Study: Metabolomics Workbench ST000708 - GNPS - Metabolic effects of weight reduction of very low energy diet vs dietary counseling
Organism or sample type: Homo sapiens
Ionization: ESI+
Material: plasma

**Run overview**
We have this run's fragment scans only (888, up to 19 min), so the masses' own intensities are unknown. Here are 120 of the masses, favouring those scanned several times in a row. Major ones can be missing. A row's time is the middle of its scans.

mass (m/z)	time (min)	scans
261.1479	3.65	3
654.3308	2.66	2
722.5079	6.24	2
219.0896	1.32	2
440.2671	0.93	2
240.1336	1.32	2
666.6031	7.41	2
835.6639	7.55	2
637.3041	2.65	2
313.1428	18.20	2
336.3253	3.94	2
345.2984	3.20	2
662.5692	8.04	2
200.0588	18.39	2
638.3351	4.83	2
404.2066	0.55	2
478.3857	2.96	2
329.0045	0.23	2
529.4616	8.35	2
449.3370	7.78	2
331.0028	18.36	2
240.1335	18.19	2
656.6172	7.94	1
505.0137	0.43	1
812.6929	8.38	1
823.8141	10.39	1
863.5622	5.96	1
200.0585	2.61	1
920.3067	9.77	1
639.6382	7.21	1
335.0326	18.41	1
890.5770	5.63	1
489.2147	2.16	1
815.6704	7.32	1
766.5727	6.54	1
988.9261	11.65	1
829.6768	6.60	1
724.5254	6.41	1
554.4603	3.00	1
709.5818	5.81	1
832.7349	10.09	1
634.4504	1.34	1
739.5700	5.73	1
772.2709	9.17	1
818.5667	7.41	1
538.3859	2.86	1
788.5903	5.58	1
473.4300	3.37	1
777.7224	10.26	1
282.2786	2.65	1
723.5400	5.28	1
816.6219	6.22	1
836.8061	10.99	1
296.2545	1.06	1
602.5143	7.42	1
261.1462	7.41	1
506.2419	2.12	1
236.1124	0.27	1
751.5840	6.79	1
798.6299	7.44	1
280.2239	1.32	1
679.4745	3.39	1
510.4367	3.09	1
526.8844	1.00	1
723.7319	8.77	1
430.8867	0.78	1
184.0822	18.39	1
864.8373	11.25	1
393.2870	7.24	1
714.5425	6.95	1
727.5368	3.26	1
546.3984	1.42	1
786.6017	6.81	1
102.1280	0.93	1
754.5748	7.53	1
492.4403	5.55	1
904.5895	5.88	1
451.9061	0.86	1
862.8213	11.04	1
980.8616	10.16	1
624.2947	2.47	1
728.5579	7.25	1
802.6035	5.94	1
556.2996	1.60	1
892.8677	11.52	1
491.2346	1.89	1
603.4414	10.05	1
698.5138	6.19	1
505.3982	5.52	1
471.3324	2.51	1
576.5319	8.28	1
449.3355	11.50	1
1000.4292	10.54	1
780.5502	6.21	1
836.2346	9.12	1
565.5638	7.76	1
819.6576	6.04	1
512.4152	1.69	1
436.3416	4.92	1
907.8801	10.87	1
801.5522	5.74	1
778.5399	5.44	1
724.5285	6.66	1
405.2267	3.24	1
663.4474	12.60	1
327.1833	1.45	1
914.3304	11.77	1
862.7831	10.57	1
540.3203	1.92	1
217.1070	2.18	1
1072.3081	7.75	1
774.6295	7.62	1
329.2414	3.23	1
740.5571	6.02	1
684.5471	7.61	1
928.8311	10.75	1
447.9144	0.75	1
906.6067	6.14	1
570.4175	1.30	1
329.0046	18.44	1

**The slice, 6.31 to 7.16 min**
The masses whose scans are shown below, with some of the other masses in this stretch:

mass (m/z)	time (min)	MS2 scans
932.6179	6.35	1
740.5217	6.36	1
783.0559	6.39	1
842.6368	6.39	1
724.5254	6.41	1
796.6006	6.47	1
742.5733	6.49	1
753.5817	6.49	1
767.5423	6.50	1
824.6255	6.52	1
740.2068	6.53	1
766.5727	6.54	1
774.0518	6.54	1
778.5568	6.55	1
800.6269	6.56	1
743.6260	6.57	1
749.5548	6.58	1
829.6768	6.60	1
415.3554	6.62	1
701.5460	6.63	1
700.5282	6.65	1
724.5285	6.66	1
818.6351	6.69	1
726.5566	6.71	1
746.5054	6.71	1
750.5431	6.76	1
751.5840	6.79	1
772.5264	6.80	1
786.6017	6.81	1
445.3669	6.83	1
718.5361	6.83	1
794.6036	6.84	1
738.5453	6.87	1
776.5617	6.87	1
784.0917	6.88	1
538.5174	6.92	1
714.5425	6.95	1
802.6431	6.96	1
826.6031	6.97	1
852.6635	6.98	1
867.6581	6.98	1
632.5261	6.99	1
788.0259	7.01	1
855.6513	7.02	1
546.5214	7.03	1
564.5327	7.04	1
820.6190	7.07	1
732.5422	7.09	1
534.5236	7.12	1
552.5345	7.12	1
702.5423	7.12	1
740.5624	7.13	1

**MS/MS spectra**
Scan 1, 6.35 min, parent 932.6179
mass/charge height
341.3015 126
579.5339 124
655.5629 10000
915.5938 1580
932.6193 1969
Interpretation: C49H91NO13P+; most likely C49H87O13P as [M+NH4]+. No structure assigned. Class: Glycerophospholipids.
Peak formulas, by exact mass: m/z 655.5629 C43H75O4+ | m/z 915.5938 C49H88O13P+ loss of NH3 | m/z 932.6193 C49H91NO13P+ precursor

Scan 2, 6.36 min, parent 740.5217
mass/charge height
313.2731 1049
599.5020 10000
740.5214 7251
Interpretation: Composition C41H75NO8P+; not identified further. Class: Glycerophospholipids.
Peak formulas, by exact mass: m/z 313.2731 C19H37O3+ | m/z 599.5020 C39H67O4+ | m/z 740.5214 C41H75NO8P+ precursor

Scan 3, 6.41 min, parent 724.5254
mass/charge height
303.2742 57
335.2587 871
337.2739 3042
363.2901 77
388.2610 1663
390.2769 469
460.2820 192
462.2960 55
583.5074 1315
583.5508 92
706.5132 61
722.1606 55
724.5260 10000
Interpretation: A weak lead: PE O-36:5, C41H74NO7P, [M+H]+.
Peak formulas, by exact mass: m/z 335.2587 C21H35O3+ | m/z 337.2739 C21H37O3+ | m/z 460.2820 C23H43NO6P+ | m/z 583.5074 C39H67O3+ | m/z 724.5260 C41H75NO7P+ precursor

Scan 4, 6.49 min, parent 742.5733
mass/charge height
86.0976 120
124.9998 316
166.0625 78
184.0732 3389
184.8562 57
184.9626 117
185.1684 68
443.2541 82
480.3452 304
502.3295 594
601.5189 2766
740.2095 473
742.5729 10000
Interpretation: Lipid: PC O-34:3 (C42H80NO7P, [M+H]+).
Peak formulas, by exact mass: m/z 124.9998 C2H6O4P+ | m/z 184.0732 C5H15NO4P+ | m/z 480.3452 C24H51NO6P+ | m/z 502.3295 C26H49NO6P+ | m/z 601.5189 C39H69O4+ | m/z 742.5729 C42H81NO7P+ precursor

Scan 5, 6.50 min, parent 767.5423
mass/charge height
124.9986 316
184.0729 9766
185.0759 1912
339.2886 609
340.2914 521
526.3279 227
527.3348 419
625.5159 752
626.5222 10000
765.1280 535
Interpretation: Composition C43H77NO8P+; not identified further. Class: Glycerophospholipids. What was isolated is the M+1 isotope of that ion.

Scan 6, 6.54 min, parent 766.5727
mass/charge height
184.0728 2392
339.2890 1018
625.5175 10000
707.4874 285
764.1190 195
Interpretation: Composition C44H81NO7P+; not identified further. Class: Glycerophospholipids.
Peak formulas, by exact mass: m/z 184.0728 C5H15NO4P+ | m/z 339.2890 C21H39O3+

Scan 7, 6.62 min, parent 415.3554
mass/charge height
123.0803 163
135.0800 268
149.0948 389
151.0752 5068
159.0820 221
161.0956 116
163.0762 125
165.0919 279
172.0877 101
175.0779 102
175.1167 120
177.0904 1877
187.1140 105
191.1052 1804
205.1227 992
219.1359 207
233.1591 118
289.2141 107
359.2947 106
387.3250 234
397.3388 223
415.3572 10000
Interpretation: Composition C28H47O2+; not identified further.
Candidates for C28H46O2 [M+H]+, with the chance of each: CC(C)=CCCC(C)CCCC(C)CCCC1(C)CCc2cc(O)c(C)c(C)c2O1, p=0.08 | CC(C)=CCCC(C)CCCC(C)CCCC1(C)CCc2c(C)c(O)cc(C)c2O1, p=0.07 | something else, p=0.85
Peak formulas, by exact mass: m/z 135.0800 C9H11O+ | m/z 149.0948 C10H13O+ | m/z 151.0752 C9H11O2+ | m/z 177.0904 C11H13O2+ | m/z 191.1052 C12H15O2+ | m/z 205.1227 C13H17O2+ | m/z 387.3250 C26H43O2+ loss of C2H4 | m/z 415.3572 C28H47O2+ precursor

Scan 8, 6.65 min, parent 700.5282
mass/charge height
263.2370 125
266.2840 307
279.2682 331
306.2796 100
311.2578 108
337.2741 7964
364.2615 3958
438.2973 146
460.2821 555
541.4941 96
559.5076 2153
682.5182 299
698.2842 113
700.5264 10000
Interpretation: A weak lead: PE O-34:3, C39H74NO7P, [M+H]+.
Peak formulas, by exact mass: m/z 279.2682 C19H35O+ | m/z 337.2741 C21H37O3+ | m/z 460.2821 C23H43NO6P+ | m/z 559.5076 C37H67O3+ | m/z 700.5264 C39H75NO7P+ precursor

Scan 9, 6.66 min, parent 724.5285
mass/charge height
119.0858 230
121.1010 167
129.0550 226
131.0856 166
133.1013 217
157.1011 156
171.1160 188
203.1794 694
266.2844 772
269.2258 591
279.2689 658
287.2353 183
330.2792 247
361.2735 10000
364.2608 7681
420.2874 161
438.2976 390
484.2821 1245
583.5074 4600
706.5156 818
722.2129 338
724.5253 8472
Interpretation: A weak lead: PE O-36:5, C41H74NO7P, [M+H]+.
Peak formulas, by exact mass: m/z 203.1794 C15H23+ | m/z 266.2844 C18H36N+ | m/z 269.2258 C20H29+ | m/z 279.2689 C19H35O+ | m/z 361.2735 C23H37O3+ | m/z 484.2821 C25H43NO6P+ | m/z 583.5074 C39H67O3+ | m/z 706.5156 C41H73NO6P+ loss of H2O | m/z 724.5253 C41H75NO7P+ precursor

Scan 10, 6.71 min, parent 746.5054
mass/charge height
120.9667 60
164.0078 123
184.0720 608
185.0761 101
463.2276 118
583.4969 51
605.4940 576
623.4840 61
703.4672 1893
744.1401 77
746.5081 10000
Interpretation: Appears at about the same time as scan 9, and together they fit one molecule, C41H74NO7P, as [M+H]+ there and [M+Na]+ here. The ion is then C41H74NNaO7P+.
Peak formulas, by exact mass: m/z 164.0078 C2H8NNaO4P+ | m/z 703.4672 C39H69NaO7P+ loss of C2H5N | m/z 746.5081 C41H74NNaO7P+ precursor

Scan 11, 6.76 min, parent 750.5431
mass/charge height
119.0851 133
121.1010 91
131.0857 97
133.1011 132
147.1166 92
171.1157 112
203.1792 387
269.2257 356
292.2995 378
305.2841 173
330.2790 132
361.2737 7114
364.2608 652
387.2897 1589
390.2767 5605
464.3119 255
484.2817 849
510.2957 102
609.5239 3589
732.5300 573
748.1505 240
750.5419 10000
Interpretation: C43H77NO7P+; most likely C43H76NO7P as [M+H]+. No structure assigned. Class: Glycerophospholipids.
Peak formulas, by exact mass: m/z 203.1792 C15H23+ | m/z 269.2257 C20H29+ | m/z 292.2995 C20H38N+ | m/z 361.2737 C23H37O3+ | m/z 387.2897 C25H39O3+ | m/z 484.2817 C25H43NO6P+ | m/z 609.5239 C41H69O3+ | m/z 732.5300 C43H75NO6P+ loss of H2O | m/z 750.5419 C43H77NO7P+ precursor

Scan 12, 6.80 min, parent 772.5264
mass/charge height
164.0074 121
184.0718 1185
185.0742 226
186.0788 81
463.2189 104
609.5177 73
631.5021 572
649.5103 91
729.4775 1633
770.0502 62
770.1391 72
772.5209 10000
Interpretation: Appears at about the same time as scan 11, and the two masses fit one molecule, C43H76NO7P, as [M+H]+ there and [M+Na]+ here. The ion is then C43H76NNaO7P+.
Peak formulas, by exact mass: m/z 164.0074 C2H8NNaO4P+ | m/z 463.2189 C23H37NaO6P+ | m/z 729.4775 C41H71NaO7P+ loss of C2H5N | m/z 772.5209 C43H76NNaO7P+ precursor

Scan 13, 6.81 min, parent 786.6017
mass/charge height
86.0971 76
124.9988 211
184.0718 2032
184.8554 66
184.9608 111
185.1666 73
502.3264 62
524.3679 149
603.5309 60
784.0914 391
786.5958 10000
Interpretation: PC 36:2, C44H84NO8P, [M+H]+; phosphatidylcholine by its class-specific fragments.
Peak formulas, by exact mass: m/z 124.9988 C2H6O4P+ | m/z 184.0718 C5H15NO4P+ | m/z 524.3679 C26H55NO7P+ | m/z 786.5958 C44H85NO8P+ precursor

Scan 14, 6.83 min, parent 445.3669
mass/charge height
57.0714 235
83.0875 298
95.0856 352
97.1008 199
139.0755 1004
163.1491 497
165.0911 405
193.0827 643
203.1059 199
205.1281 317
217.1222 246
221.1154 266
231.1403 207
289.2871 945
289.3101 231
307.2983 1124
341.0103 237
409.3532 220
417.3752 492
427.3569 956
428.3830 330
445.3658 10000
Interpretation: Composition C29H49O3+; not identified further.
Peak formulas, by exact mass: m/z 95.0856 C7H11+ | m/z 97.1008 C7H13+ | m/z 139.0755 C8H11O2+ | m/z 165.0911 C10H13O2+ | m/z 203.1059 C13H15O2+ | m/z 217.1222 C14H17O2+ | m/z 221.1154 C13H17O3+ | m/z 289.2871 C21H37+ | m/z 307.2983 C21H39O+ | m/z 427.3569 C29H47O2+ loss of H2O | m/z 445.3658 C29H49O3+ precursor

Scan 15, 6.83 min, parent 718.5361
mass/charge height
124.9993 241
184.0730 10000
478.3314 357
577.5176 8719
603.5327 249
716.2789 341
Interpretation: Composition C39H77NO8P+; not identified further. Class: Glycerophospholipids.
Peak formulas, by exact mass: m/z 184.0730 C5H15NO4P+ | m/z 577.5176 C37H69O4+

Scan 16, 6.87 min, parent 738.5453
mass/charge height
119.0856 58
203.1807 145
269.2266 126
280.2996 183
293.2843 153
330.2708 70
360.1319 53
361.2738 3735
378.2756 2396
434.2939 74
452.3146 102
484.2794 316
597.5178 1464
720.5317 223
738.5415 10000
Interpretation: C42H77NO7P+; most likely C42H76NO7P as [M+H]+. No structure assigned. Class: Glycerophospholipids.
Peak formulas, by exact mass: m/z 280.2996 C19H38N+ | m/z 293.2843 C20H37O+ | m/z 361.2738 C23H37O3+ | m/z 378.2756 C19H41NO4P+ | m/z 484.2794 C25H43NO6P+ | m/z 720.5317 C42H75NO6P+ loss of H2O | m/z 738.5415 C42H77NO7P+ precursor

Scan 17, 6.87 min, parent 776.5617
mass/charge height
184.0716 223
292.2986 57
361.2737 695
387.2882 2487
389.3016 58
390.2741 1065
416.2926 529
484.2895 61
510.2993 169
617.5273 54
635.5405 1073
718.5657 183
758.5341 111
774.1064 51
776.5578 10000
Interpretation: Composition C45H79NO7P+; not identified further. Class: Glycerophospholipids.
Peak formulas, by exact mass: m/z 361.2737 C23H37O3+ | m/z 387.2882 C25H39O3+ | m/z 390.2741 C20H41NO4P+ | m/z 510.2993 C27H45NO6P+ | m/z 635.5405 C43H71O3+ | m/z 776.5578 C45H79NO7P+ precursor

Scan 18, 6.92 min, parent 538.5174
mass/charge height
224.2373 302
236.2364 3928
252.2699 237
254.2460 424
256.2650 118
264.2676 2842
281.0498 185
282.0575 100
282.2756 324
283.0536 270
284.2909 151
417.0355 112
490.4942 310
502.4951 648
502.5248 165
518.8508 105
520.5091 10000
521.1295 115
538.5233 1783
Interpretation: A weak lead: Cer 34:1;O2, C34H67NO3, [M+H]+.
Peak formulas, by exact mass: m/z 236.2364 C16H30N+ | m/z 254.2460 C16H32NO+ | m/z 264.2676 C18H34N+ | m/z 502.4951 C34H64NO+ loss of 2 H2O | m/z 520.5091 C34H66NO2+ loss of H2O | m/z 538.5233 C34H68NO3+ precursor

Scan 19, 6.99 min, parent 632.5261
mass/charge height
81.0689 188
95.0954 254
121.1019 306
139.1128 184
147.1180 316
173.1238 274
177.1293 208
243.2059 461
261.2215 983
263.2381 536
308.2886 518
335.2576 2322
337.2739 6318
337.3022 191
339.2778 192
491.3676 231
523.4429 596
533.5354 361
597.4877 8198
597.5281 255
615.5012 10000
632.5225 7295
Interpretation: Fragments are those of a diacylglycerol. Mass fits DG 18:2_18:3, C39H66O5, as [M+NH4]+.
Peak formulas, by exact mass: m/z 261.2215 C18H29O+ | m/z 335.2576 C21H35O3+ | m/z 337.2739 C21H37O3+ | m/z 597.4877 C39H65O4+ loss of H2O + NH3 | m/z 632.5225 C39H70NO5+ precursor

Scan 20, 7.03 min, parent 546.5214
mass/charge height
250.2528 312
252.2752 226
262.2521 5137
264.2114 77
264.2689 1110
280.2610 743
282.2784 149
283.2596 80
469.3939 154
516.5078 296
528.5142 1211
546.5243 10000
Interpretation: Composition C36H68NO2+; not identified further. Class: Fatty Acyls.
Peak formulas, by exact mass: m/z 250.2528 C17H32N+ | m/z 262.2521 C18H32N+ | m/z 264.2689 C18H34N+ | m/z 280.2610 C18H34NO+ | m/z 528.5142 C36H66NO+ loss of H2O | m/z 546.5243 C36H68NO2+ precursor

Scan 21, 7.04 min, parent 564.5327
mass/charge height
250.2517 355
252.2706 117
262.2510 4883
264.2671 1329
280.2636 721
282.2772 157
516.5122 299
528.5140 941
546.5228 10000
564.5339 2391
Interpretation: A weak lead: Cer 36:2;O2, C36H69NO3, [M+H]+.
Peak formulas, by exact mass: m/z 262.2510 C18H32N+ | m/z 264.2671 C18H34N+ | m/z 280.2636 C18H34NO+ | m/z 528.5140 C36H66NO+ loss of 2 H2O | m/z 546.5228 C36H68NO2+ loss of H2O | m/z 564.5339 C36H70NO3+ precursor

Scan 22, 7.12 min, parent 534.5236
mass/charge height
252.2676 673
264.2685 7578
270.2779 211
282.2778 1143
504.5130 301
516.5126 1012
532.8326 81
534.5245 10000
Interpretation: Composition C35H68NO2+; not identified further. Class: Sphingolipids.
Peak formulas, by exact mass: m/z 252.2676 C17H34N+ | m/z 264.2685 C18H34N+ | m/z 282.2778 C18H36NO+ | m/z 516.5126 C35H66NO+ loss of H2O | m/z 534.5245 C35H68NO2+ precursor

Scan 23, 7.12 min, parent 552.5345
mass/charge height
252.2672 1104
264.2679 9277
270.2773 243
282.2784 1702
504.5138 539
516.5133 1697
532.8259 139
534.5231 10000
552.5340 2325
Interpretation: Cer 18:1;O2/17:0, C35H69NO3, [M+H]+; ceramide by its class-specific fragments.
Peak formulas, by exact mass: m/z 252.2672 C17H34N+ | m/z 264.2679 C18H34N+ | m/z 282.2784 C18H36NO+ | m/z 504.5138 C34H66NO+ loss of CH4O2 | m/z 516.5133 C35H66NO+ loss of 2 H2O | m/z 534.5231 C35H68NO2+ loss of H2O | m/z 552.5340 C35H70NO3+ precursor

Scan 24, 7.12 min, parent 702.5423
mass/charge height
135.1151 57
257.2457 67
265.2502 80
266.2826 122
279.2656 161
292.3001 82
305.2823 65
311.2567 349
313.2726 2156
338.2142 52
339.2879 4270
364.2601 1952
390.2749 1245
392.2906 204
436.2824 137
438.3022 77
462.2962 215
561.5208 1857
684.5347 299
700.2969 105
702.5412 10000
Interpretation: C39H77NO7P+; most likely C39H76NO7P as [M+H]+. No structure assigned. Class: Glycerophospholipids.
Peak formulas, by exact mass: m/z 311.2567 C19H35O3+ | m/z 313.2726 C19H37O3+ | m/z 339.2879 C21H39O3+ | m/z 364.2601 C18H39NO4P+ | m/z 390.2749 C20H41NO4P+ | m/z 392.2906 C20H43NO4P+ | m/z 462.2962 C23H45NO6P+ | m/z 561.5208 C37H69O3+ | m/z 684.5347 C39H75NO6P+ loss of H2O | m/z 702.5412 C39H77NO7P+ precursor

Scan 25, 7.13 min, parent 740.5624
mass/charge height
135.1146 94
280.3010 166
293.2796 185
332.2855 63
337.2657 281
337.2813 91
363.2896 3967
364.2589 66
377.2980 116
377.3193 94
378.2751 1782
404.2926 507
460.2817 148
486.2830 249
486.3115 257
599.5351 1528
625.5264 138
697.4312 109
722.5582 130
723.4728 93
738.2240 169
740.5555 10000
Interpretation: Ion formula probably C42H79NO7P+. A better scan would help confirm this.
Peak formulas, by exact mass: m/z 363.2896 C23H39O3+ | m/z 378.2751 C19H41NO4P+ | m/z 599.5351 C40H71O3+ | m/z 740.5555 C42H79NO7P+ precursor

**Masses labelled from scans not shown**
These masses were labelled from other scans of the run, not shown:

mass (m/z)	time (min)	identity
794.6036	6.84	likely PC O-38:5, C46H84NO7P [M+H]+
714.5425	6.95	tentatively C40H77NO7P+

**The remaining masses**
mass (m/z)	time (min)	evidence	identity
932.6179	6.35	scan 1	probably C49H87O13P [M+NH4]+
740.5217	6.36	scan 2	C41H75NO8P+
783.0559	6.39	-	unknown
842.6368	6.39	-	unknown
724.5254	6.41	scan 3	tentatively PE O-36:5, C41H74NO7P [M+H]+
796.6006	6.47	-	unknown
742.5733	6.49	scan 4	PC O-34:3, C42H80NO7P [M+H]+
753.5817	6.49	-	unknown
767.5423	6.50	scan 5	perhaps an isotope peak of C43H77NO8P+
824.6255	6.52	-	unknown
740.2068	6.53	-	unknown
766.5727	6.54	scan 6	C44H81NO7P+
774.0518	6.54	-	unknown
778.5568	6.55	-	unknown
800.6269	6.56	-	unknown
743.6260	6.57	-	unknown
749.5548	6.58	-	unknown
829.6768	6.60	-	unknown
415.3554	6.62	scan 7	C28H47O2+
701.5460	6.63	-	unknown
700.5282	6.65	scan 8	tentatively PE O-34:3, C39H74NO7P [M+H]+
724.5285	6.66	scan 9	tentatively PE O-36:5, C41H74NO7P [M+H]+
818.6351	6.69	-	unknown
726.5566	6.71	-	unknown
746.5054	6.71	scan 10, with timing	probably [M+Na]+ of the molecule that gives 724.5285 (tentatively PE O-36:5)
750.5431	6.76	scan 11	probably C43H76NO7P [M+H]+
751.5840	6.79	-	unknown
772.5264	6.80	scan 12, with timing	probably [M+Na]+ of the molecule that gives 750.5431 (C43H76NO7P)
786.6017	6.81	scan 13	PC 36:2, C44H84NO8P [M+H]+
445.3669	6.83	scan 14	C29H49O3+
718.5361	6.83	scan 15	C39H77NO8P+
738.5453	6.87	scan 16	probably C42H76NO7P [M+H]+
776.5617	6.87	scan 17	C45H79NO7P+
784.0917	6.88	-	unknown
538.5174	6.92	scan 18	tentatively Cer 34:1;O2, C34H67NO3 [M+H]+
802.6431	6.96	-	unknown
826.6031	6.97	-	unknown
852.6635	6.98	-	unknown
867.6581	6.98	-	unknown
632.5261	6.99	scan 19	DG 18:2_18:3, C39H66O5 [M+NH4]+
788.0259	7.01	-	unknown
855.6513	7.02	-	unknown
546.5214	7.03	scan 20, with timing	probably [M+H-H2O]+ of the molecule that gives 564.5327 (tentatively Cer 36:2;O2)
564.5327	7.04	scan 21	tentatively Cer 36:2;O2, C36H69NO3 [M+H]+
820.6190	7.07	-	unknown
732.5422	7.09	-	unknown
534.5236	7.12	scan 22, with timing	probably [M+H-H2O]+ of the molecule that gives 552.5345 (Cer 18:1;O2/17:0)
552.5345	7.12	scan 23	Cer 18:1;O2/17:0, C35H69NO3 [M+H]+
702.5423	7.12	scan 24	probably C39H76NO7P [M+H]+
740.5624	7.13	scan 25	tentatively C42H79NO7P+

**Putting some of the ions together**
- At 6.66 min, 2 masses probably come from one molecule, tentatively PE O-36:5 (C41H74NO7P): 724.5285 [M+H]+ and 746.5054 [M+Na]+.
- At 6.76 min, 2 masses probably come from one molecule, C43H76NO7P: 750.5431 [M+H]+ and 772.5264 [M+Na]+.
- At 7.04 min, 2 masses probably come from one molecule, tentatively Cer 36:2;O2 (C36H69NO3): 564.5327 [M+H]+ and 546.5214 [M+H-H2O]+.
- At 7.12 min, 2 masses probably come from one molecule, Cer 18:1;O2/17:0 (C35H69NO3): 552.5345 [M+H]+ and 534.5236 [M+H-H2O]+.